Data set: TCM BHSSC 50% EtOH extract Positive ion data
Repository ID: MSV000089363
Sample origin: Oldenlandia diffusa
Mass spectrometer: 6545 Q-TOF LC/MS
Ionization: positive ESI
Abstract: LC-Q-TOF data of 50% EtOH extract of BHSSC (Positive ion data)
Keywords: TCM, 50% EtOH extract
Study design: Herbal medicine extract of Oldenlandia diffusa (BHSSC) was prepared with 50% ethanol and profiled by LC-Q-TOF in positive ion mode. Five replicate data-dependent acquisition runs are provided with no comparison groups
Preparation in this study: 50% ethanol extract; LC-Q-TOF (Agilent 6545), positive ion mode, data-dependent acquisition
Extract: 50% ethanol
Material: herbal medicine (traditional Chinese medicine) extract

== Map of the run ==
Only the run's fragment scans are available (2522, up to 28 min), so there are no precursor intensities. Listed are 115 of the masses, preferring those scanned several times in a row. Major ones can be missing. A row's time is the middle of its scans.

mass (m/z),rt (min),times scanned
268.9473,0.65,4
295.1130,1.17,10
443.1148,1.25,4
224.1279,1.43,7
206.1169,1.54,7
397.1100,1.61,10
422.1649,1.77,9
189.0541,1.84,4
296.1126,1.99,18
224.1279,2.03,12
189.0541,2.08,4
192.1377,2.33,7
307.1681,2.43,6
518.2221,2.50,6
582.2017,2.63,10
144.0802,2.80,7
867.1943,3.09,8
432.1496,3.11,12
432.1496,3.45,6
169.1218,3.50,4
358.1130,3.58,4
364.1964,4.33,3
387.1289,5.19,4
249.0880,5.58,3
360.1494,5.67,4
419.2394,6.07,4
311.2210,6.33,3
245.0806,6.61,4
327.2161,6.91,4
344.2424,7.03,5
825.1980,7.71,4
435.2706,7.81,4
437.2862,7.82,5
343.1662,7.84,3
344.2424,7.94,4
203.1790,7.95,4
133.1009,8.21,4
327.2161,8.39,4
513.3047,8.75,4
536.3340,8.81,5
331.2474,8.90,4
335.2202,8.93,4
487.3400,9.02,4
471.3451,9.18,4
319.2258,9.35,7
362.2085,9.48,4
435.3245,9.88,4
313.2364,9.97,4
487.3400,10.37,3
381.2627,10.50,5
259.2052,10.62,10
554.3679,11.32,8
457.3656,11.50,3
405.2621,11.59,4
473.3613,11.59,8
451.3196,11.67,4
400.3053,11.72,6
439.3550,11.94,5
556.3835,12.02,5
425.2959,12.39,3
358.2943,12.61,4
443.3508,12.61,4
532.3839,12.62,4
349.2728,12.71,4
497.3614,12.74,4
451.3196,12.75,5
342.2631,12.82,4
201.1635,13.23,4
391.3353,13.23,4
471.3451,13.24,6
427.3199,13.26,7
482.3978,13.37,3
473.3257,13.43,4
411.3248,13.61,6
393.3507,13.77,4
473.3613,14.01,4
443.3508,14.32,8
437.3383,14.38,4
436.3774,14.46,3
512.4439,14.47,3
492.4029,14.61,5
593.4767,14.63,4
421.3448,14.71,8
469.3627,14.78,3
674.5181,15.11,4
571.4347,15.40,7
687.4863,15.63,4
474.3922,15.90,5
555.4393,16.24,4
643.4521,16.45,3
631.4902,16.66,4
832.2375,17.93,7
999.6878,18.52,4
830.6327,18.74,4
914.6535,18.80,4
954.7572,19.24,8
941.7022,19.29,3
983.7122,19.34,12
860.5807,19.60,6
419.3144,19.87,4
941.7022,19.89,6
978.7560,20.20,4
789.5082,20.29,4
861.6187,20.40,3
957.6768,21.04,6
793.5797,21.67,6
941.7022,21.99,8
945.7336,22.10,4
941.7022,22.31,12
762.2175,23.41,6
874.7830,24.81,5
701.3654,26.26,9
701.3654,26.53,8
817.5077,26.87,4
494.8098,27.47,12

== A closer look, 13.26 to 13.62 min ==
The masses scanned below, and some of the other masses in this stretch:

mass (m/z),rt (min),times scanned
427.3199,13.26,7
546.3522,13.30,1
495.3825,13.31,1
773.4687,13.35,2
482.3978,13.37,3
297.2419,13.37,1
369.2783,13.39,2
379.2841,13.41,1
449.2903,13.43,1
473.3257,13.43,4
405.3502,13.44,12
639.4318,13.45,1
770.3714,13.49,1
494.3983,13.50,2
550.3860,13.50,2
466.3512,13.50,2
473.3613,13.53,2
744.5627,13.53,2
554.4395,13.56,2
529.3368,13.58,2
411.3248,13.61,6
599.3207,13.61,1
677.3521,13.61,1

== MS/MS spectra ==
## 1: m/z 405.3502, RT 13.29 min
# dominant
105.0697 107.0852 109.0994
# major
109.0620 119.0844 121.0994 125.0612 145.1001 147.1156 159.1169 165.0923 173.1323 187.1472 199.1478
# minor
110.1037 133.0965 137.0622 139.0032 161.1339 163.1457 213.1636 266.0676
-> Formula candidates: C30H45+ 0.68. Under C30H45+: assigned product ions: 213.1636 C16H21+, 199.1478 C15H19+, 187.1472 C14H19+, 173.1323 C13H17+, 159.1169 C12H15+, 147.1156 C11H15+, 145.1001 C11H13+, 119.0844 C9H11+, 109.0994 C8H13+, 107.0852 C8H11+, 105.0697 C8H9+.

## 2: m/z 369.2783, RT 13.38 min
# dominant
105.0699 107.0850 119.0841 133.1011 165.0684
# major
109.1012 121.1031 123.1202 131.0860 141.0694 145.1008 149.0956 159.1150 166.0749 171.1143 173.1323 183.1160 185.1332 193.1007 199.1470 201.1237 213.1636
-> Tentative composition C25H37O2+.
Assigned peaks:
  m/z 105.0699 C8H9+
  m/z 107.0850 C8H11+
  m/z 109.1012 C8H13+
  m/z 119.0841 C9H11+
  m/z 131.0860 C10H11+
  m/z 141.0694 C11H9+
  m/z 145.1008 C11H13+
  m/z 149.0956 C10H13O+
  m/z 159.1150 C12H15+
  m/z 165.0684 C13H9+
  m/z 173.1323 C13H17+
  m/z 183.1160 C14H15+
  m/z 185.1332 C14H17+
  m/z 193.1007 C15H13+
  m/z 199.1470 C15H19+
  m/z 213.1636 C16H21+

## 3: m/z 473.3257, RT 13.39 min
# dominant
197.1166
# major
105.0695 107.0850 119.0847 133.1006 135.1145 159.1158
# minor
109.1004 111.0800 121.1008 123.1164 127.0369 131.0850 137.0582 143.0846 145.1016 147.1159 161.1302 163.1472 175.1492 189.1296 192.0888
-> Composition C29H45O5+; not identified further.
Assigned peaks:
  m/z 105.0695 C8H9+
  m/z 107.0850 C8H11+
  m/z 109.1004 C8H13+
  m/z 111.0800 C7H11O+
  m/z 119.0847 C9H11+
  m/z 123.1164 C9H15+
  m/z 131.0850 C10H11+
  m/z 137.0582 C8H9O2+
  m/z 143.0846 C11H11+
  m/z 145.1016 C11H13+
  m/z 147.1159 C11H15+
  m/z 159.1158 C12H15+
  m/z 163.1472 C12H19+
  m/z 197.1166 C11H17O3+

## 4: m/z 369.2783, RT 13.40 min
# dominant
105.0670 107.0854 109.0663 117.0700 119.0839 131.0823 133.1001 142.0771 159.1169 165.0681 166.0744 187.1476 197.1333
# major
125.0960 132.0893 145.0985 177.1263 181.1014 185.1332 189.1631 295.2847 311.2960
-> Composition C25H37O2+; not identified further.
Assigned peaks:
  m/z 107.0854 C8H11+
  m/z 117.0700 C9H9+
  m/z 119.0839 C9H11+
  m/z 125.0960 C8H13O+
  m/z 159.1169 C12H15+
  m/z 165.0681 C13H9+
  m/z 177.1263 C12H17O+
  m/z 181.1014 C14H13+
  m/z 185.1332 C14H17+
  m/z 187.1476 C14H19+
  m/z 189.1631 C14H21+
  m/z 197.1333 C15H17+
Ranked candidates for C25H36O2 [M+H]+:
  Variecolin, C=C(C)C1CCC2(C)CCC3(C)CC4C(C)CC(=O)C4C(C=O)=CCC3C12 (0.23)
  none of these (0.77)

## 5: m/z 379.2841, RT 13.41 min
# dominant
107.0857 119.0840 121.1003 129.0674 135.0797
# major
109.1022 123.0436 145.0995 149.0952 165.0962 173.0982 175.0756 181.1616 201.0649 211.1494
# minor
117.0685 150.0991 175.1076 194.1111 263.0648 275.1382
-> Likely formula C23H38O4 ([M+H]+, ion C23H39O4+).
Assigned peaks:
  m/z 107.0857 C8H11+
  m/z 109.1022 C8H13+
  m/z 117.0685 C9H9+
  m/z 119.0840 C9H11+
  m/z 123.0436 C7H7O2+
  m/z 135.0797 C9H11O+
  m/z 145.0995 C11H13+
  m/z 149.0952 C10H13O+
  m/z 175.0756 C11H11O2+

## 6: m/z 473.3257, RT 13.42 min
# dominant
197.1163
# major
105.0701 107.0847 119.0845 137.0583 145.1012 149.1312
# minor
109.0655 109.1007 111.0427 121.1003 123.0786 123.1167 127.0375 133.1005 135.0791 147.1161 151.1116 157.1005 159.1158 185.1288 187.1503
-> Composition C29H45O5+; not identified further.
Assigned peaks:
  m/z 105.0701 C8H9+
  m/z 107.0847 C8H11+
  m/z 109.0655 C7H9O+
  m/z 109.1007 C8H13+
  m/z 111.0427 C6H7O2+
  m/z 119.0845 C9H11+
  m/z 123.0786 C8H11O+
  m/z 123.1167 C9H15+
  m/z 127.0375 C6H7O3+
  m/z 135.0791 C9H11O+
  m/z 137.0583 C8H9O2+
  m/z 145.1012 C11H13+
  m/z 147.1161 C11H15+
  m/z 149.1312 C11H17+
  m/z 151.1116 C10H15O+
  m/z 157.1005 C12H13+
  m/z 159.1158 C12H15+
  m/z 197.1163 C11H17O3+

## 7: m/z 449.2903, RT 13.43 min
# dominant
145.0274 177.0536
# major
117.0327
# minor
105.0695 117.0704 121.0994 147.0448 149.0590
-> Likely formula C26H40O6 ([M+H]+, ion C26H41O6+). Likely class: Cinnamic acids and derivatives.
Assigned peaks:
  m/z 105.0695 C8H9+
  m/z 117.0327 C8H5O+
  m/z 117.0704 C9H9+
  m/z 145.0274 C9H5O2+
  m/z 147.0448 C9H7O2+
  m/z 149.0590 C9H9O2+
  m/z 177.0536 C10H9O3+
Ranked candidates for C26H40O6 [M+H]+:
  16-feruloyloxypalmitic acid, COc1cc(C=CC(=O)OCCCCCCCCCCCCCCCC(=O)O)ccc1O (0.48)
  COC(=O)CCCCCCCCCCCCCCOC(=O)C=Cc1ccc(O)c(OC)c1 (in silico) (0.03)
  none of these (0.49)

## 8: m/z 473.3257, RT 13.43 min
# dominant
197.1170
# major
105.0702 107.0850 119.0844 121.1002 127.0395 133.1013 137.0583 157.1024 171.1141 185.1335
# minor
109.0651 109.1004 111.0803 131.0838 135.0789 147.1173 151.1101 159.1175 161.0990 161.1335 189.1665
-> Composition C29H45O5+; not identified further.
Assigned peaks:
  m/z 105.0702 C8H9+
  m/z 107.0850 C8H11+
  m/z 109.0651 C7H9O+
  m/z 109.1004 C8H13+
  m/z 111.0803 C7H11O+
  m/z 119.0844 C9H11+
  m/z 127.0395 C6H7O3+
  m/z 131.0838 C10H11+
  m/z 135.0789 C9H11O+
  m/z 137.0583 C8H9O2+
  m/z 147.1173 C11H15+
  m/z 151.1101 C10H15O+
  m/z 159.1175 C12H15+
  m/z 185.1335 C14H17+
  m/z 197.1170 C11H17O3+

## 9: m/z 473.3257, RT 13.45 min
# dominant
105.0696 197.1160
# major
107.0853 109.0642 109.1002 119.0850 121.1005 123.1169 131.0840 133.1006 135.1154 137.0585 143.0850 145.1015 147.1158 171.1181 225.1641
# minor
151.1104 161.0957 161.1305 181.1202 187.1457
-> Composition C29H45O5+; not identified further.
Assigned peaks:
  m/z 105.0696 C8H9+
  m/z 107.0853 C8H11+
  m/z 109.0642 C7H9O+
  m/z 109.1002 C8H13+
  m/z 119.0850 C9H11+
  m/z 123.1169 C9H15+
  m/z 131.0840 C10H11+
  m/z 135.1154 C10H15+
  m/z 137.0585 C8H9O2+
  m/z 143.0850 C11H11+
  m/z 145.1015 C11H13+
  m/z 147.1158 C11H15+
  m/z 151.1104 C10H15O+
  m/z 161.0957 C11H13O+
  m/z 161.1305 C12H17+
  m/z 181.1202 C11H17O2+
  m/z 197.1160 C11H17O3+
  m/z 225.1641 C17H21+

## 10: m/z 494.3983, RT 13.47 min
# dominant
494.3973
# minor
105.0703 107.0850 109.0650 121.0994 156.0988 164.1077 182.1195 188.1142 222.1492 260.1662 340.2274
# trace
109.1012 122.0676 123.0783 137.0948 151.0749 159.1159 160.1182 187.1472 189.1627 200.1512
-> By mass alone: 109.1012 C8H13+, 107.0850 C8H11+, 105.0703 C8H9+.

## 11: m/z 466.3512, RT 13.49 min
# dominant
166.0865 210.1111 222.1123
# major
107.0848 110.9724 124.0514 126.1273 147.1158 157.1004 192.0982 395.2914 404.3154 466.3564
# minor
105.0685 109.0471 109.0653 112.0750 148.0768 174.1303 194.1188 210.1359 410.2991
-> Tentative composition C27H48NO5+. A better scan would help confirm this.
Assigned peaks:
  m/z 105.0685 C8H9+
  m/z 107.0848 C8H11+
  m/z 109.0653 C7H9O+
  m/z 112.0750 C6H10NO+
  m/z 126.1273 C8H16N+
  m/z 147.1158 C11H15+
  m/z 157.1004 C12H13+
  m/z 166.0865 C9H12NO2+
  m/z 210.1111 C11H16NO3+
  m/z 222.1123 C12H16NO3+
  m/z 395.2914 C27H39O2+
  m/z 404.3154 C25H42NO3+ (loss of C2H6O2)
  m/z 466.3564 C27H48NO5+ precursor

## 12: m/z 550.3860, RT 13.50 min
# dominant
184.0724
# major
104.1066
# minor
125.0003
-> [M+H]+ of LPC 20:1, C28H56NO7P (rule-based lipid annotation). Double-bond position and branching are not determined.
Assigned peaks:
  m/z 104.1066 C5H14NO+
  m/z 125.0003 C2H6O4P+
  m/z 184.0724 C5H15NO4P+

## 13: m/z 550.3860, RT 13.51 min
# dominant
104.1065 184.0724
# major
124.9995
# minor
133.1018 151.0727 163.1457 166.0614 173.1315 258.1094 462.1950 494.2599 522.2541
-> lysophosphatidylcholine; LPC 20:1; C28H56NO7P; [M+H]+. The chain is known only by its carbons and double bonds.
Assigned peaks:
  m/z 104.1065 C5H14NO+
  m/z 124.9995 C2H6O4P+
  m/z 166.0614 C5H13NO3P+
  m/z 173.1315 C13H17+
  m/z 184.0724 C5H15NO4P+

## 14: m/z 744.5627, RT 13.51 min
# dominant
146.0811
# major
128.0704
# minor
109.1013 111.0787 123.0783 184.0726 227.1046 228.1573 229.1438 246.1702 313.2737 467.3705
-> By mass alone: 146.0811 C6H12NO3+, 109.1013 C8H13+.

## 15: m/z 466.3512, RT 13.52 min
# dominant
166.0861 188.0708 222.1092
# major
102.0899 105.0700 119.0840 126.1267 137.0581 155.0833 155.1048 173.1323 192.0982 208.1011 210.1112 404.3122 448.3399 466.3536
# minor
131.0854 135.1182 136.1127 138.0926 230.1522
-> Tentative composition C27H48NO5+.
Assigned peaks:
  m/z 102.0899 C5H12NO+
  m/z 105.0700 C8H9+
  m/z 119.0840 C9H11+
  m/z 126.1267 C8H16N+
  m/z 131.0854 C10H11+
  m/z 136.1127 C9H14N+
  m/z 137.0581 C8H9O2+
  m/z 155.1048 C9H15O2+
  m/z 166.0861 C9H12NO2+
  m/z 173.1323 C13H17+
  m/z 188.0708 C11H10NO2+
  m/z 210.1112 C11H16NO3+
  m/z 230.1522 C15H20NO+
  m/z 404.3122 C25H42NO3+ (loss of C2H6O2)
  m/z 448.3399 C27H46NO4+ (loss of H2O)
  m/z 466.3536 C27H48NO5+ precursor

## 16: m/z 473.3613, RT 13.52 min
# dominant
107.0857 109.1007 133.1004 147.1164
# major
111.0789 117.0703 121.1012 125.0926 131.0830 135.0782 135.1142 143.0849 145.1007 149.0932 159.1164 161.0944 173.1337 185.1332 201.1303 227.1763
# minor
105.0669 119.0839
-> Likely formula C30H48O4 ([M+H]+, ion C30H49O4+).
Assigned peaks:
  m/z 107.0857 C8H11+
  m/z 109.1007 C8H13+
  m/z 111.0789 C7H11O+
  m/z 117.0703 C9H9+
  m/z 119.0839 C9H11+
  m/z 143.0849 C11H11+
  m/z 145.1007 C11H13+
  m/z 147.1164 C11H15+
  m/z 159.1164 C12H15+
  m/z 161.0944 C11H13O+
  m/z 185.1332 C14H17+

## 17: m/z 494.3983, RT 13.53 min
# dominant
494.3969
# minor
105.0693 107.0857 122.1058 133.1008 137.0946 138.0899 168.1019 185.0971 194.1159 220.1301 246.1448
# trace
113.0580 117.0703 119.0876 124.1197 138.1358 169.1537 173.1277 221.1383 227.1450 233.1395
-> By mass alone: 117.0703 C9H9+, 107.0857 C8H11+, 105.0693 C8H9+.

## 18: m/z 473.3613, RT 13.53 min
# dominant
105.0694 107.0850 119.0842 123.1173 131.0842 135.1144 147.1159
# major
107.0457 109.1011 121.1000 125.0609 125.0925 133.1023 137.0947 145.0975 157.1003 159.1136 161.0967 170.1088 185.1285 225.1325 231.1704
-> Composition C30H49O4+; not identified further.
Assigned peaks:
  m/z 105.0694 C8H9+
  m/z 107.0850 C8H11+
  m/z 109.1011 C8H13+
  m/z 119.0842 C9H11+
  m/z 123.1173 C9H15+
  m/z 131.0842 C10H11+
  m/z 137.0947 C9H13O+
  m/z 147.1159 C11H15+
  m/z 157.1003 C12H13+
  m/z 161.0967 C11H13O+

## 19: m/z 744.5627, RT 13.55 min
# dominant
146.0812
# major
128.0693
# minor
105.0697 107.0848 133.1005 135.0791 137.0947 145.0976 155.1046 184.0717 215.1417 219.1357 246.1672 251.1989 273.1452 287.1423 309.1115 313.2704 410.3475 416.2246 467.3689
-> Formula candidates: C41H78NO10+ 0.46. By mass alone: 105.0697 C8H9+.

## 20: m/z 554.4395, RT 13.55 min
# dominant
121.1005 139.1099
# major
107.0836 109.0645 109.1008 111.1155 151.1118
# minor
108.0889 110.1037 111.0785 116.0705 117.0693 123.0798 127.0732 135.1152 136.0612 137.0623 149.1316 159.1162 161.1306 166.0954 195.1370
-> Tentative composition C32H60NO6+. A better scan would help confirm this.
Assigned peaks:
  m/z 109.0645 C7H9O+
  m/z 109.1008 C8H13+
  m/z 111.1155 C8H15+
  m/z 117.0693 C9H9+
  m/z 123.0798 C8H11O+
  m/z 135.1152 C10H15+
  m/z 139.1099 C9H15O+
  m/z 149.1316 C11H17+
  m/z 151.1118 C10H15O+
  m/z 159.1162 C12H15+
  m/z 161.1306 C12H17+
  m/z 195.1370 C12H19O2+

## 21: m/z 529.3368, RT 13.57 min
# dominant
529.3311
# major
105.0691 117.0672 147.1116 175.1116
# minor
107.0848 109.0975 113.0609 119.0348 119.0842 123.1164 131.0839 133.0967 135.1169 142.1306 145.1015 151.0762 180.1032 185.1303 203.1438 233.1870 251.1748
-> By mass alone: 147.1116 C6H15N2O2+, 145.1015 C11H13+, 135.1169 C10H15+, 123.1164 C9H15+.

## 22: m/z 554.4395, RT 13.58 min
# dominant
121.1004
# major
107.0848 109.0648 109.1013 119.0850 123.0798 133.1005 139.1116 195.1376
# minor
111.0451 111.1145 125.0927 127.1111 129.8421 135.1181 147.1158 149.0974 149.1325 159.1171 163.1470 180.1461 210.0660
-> Tentative composition C32H60NO6+.
Assigned peaks:
  m/z 107.0848 C8H11+
  m/z 109.0648 C7H9O+
  m/z 109.1013 C8H13+
  m/z 111.0451 C6H7O2+
  m/z 119.0850 C9H11+
  m/z 123.0798 C8H11O+
  m/z 127.1111 C8H15O+
  m/z 139.1116 C9H15O+
  m/z 147.1158 C11H15+
  m/z 149.1325 C11H17+
  m/z 159.1171 C12H15+
  m/z 163.1470 C12H19+
  m/z 195.1376 C12H19O2+

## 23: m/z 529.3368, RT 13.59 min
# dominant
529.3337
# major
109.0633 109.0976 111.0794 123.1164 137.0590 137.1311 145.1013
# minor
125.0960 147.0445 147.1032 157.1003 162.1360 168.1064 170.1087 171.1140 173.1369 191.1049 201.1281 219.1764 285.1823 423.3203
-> By mass alone: 145.1013 C11H13+, 123.1164 C9H15+.

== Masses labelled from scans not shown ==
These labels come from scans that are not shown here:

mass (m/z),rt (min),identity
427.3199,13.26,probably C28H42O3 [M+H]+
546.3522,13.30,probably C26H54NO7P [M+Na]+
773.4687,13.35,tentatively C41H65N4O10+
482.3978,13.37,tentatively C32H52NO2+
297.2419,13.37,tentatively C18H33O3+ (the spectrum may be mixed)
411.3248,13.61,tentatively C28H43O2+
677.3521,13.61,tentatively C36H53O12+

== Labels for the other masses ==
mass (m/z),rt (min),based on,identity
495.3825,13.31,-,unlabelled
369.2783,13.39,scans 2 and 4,tentatively C25H37O2+
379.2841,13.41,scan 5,probably C23H38O4 [M+H]+
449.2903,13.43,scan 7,probably C26H40O6 [M+H]+
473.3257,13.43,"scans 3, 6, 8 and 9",C29H45O5+
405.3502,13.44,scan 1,unlabelled
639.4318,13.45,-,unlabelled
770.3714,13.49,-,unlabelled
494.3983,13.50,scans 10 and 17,unlabelled
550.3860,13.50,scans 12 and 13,"LPC 20:1, C28H56NO7P [M+H]+"
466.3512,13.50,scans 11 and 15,tentatively C27H48NO5+
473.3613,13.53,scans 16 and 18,probably C30H48O4 [M+H]+
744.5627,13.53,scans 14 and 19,unlabelled
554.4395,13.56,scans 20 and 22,tentatively C32H60NO6+
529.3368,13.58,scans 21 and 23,unlabelled
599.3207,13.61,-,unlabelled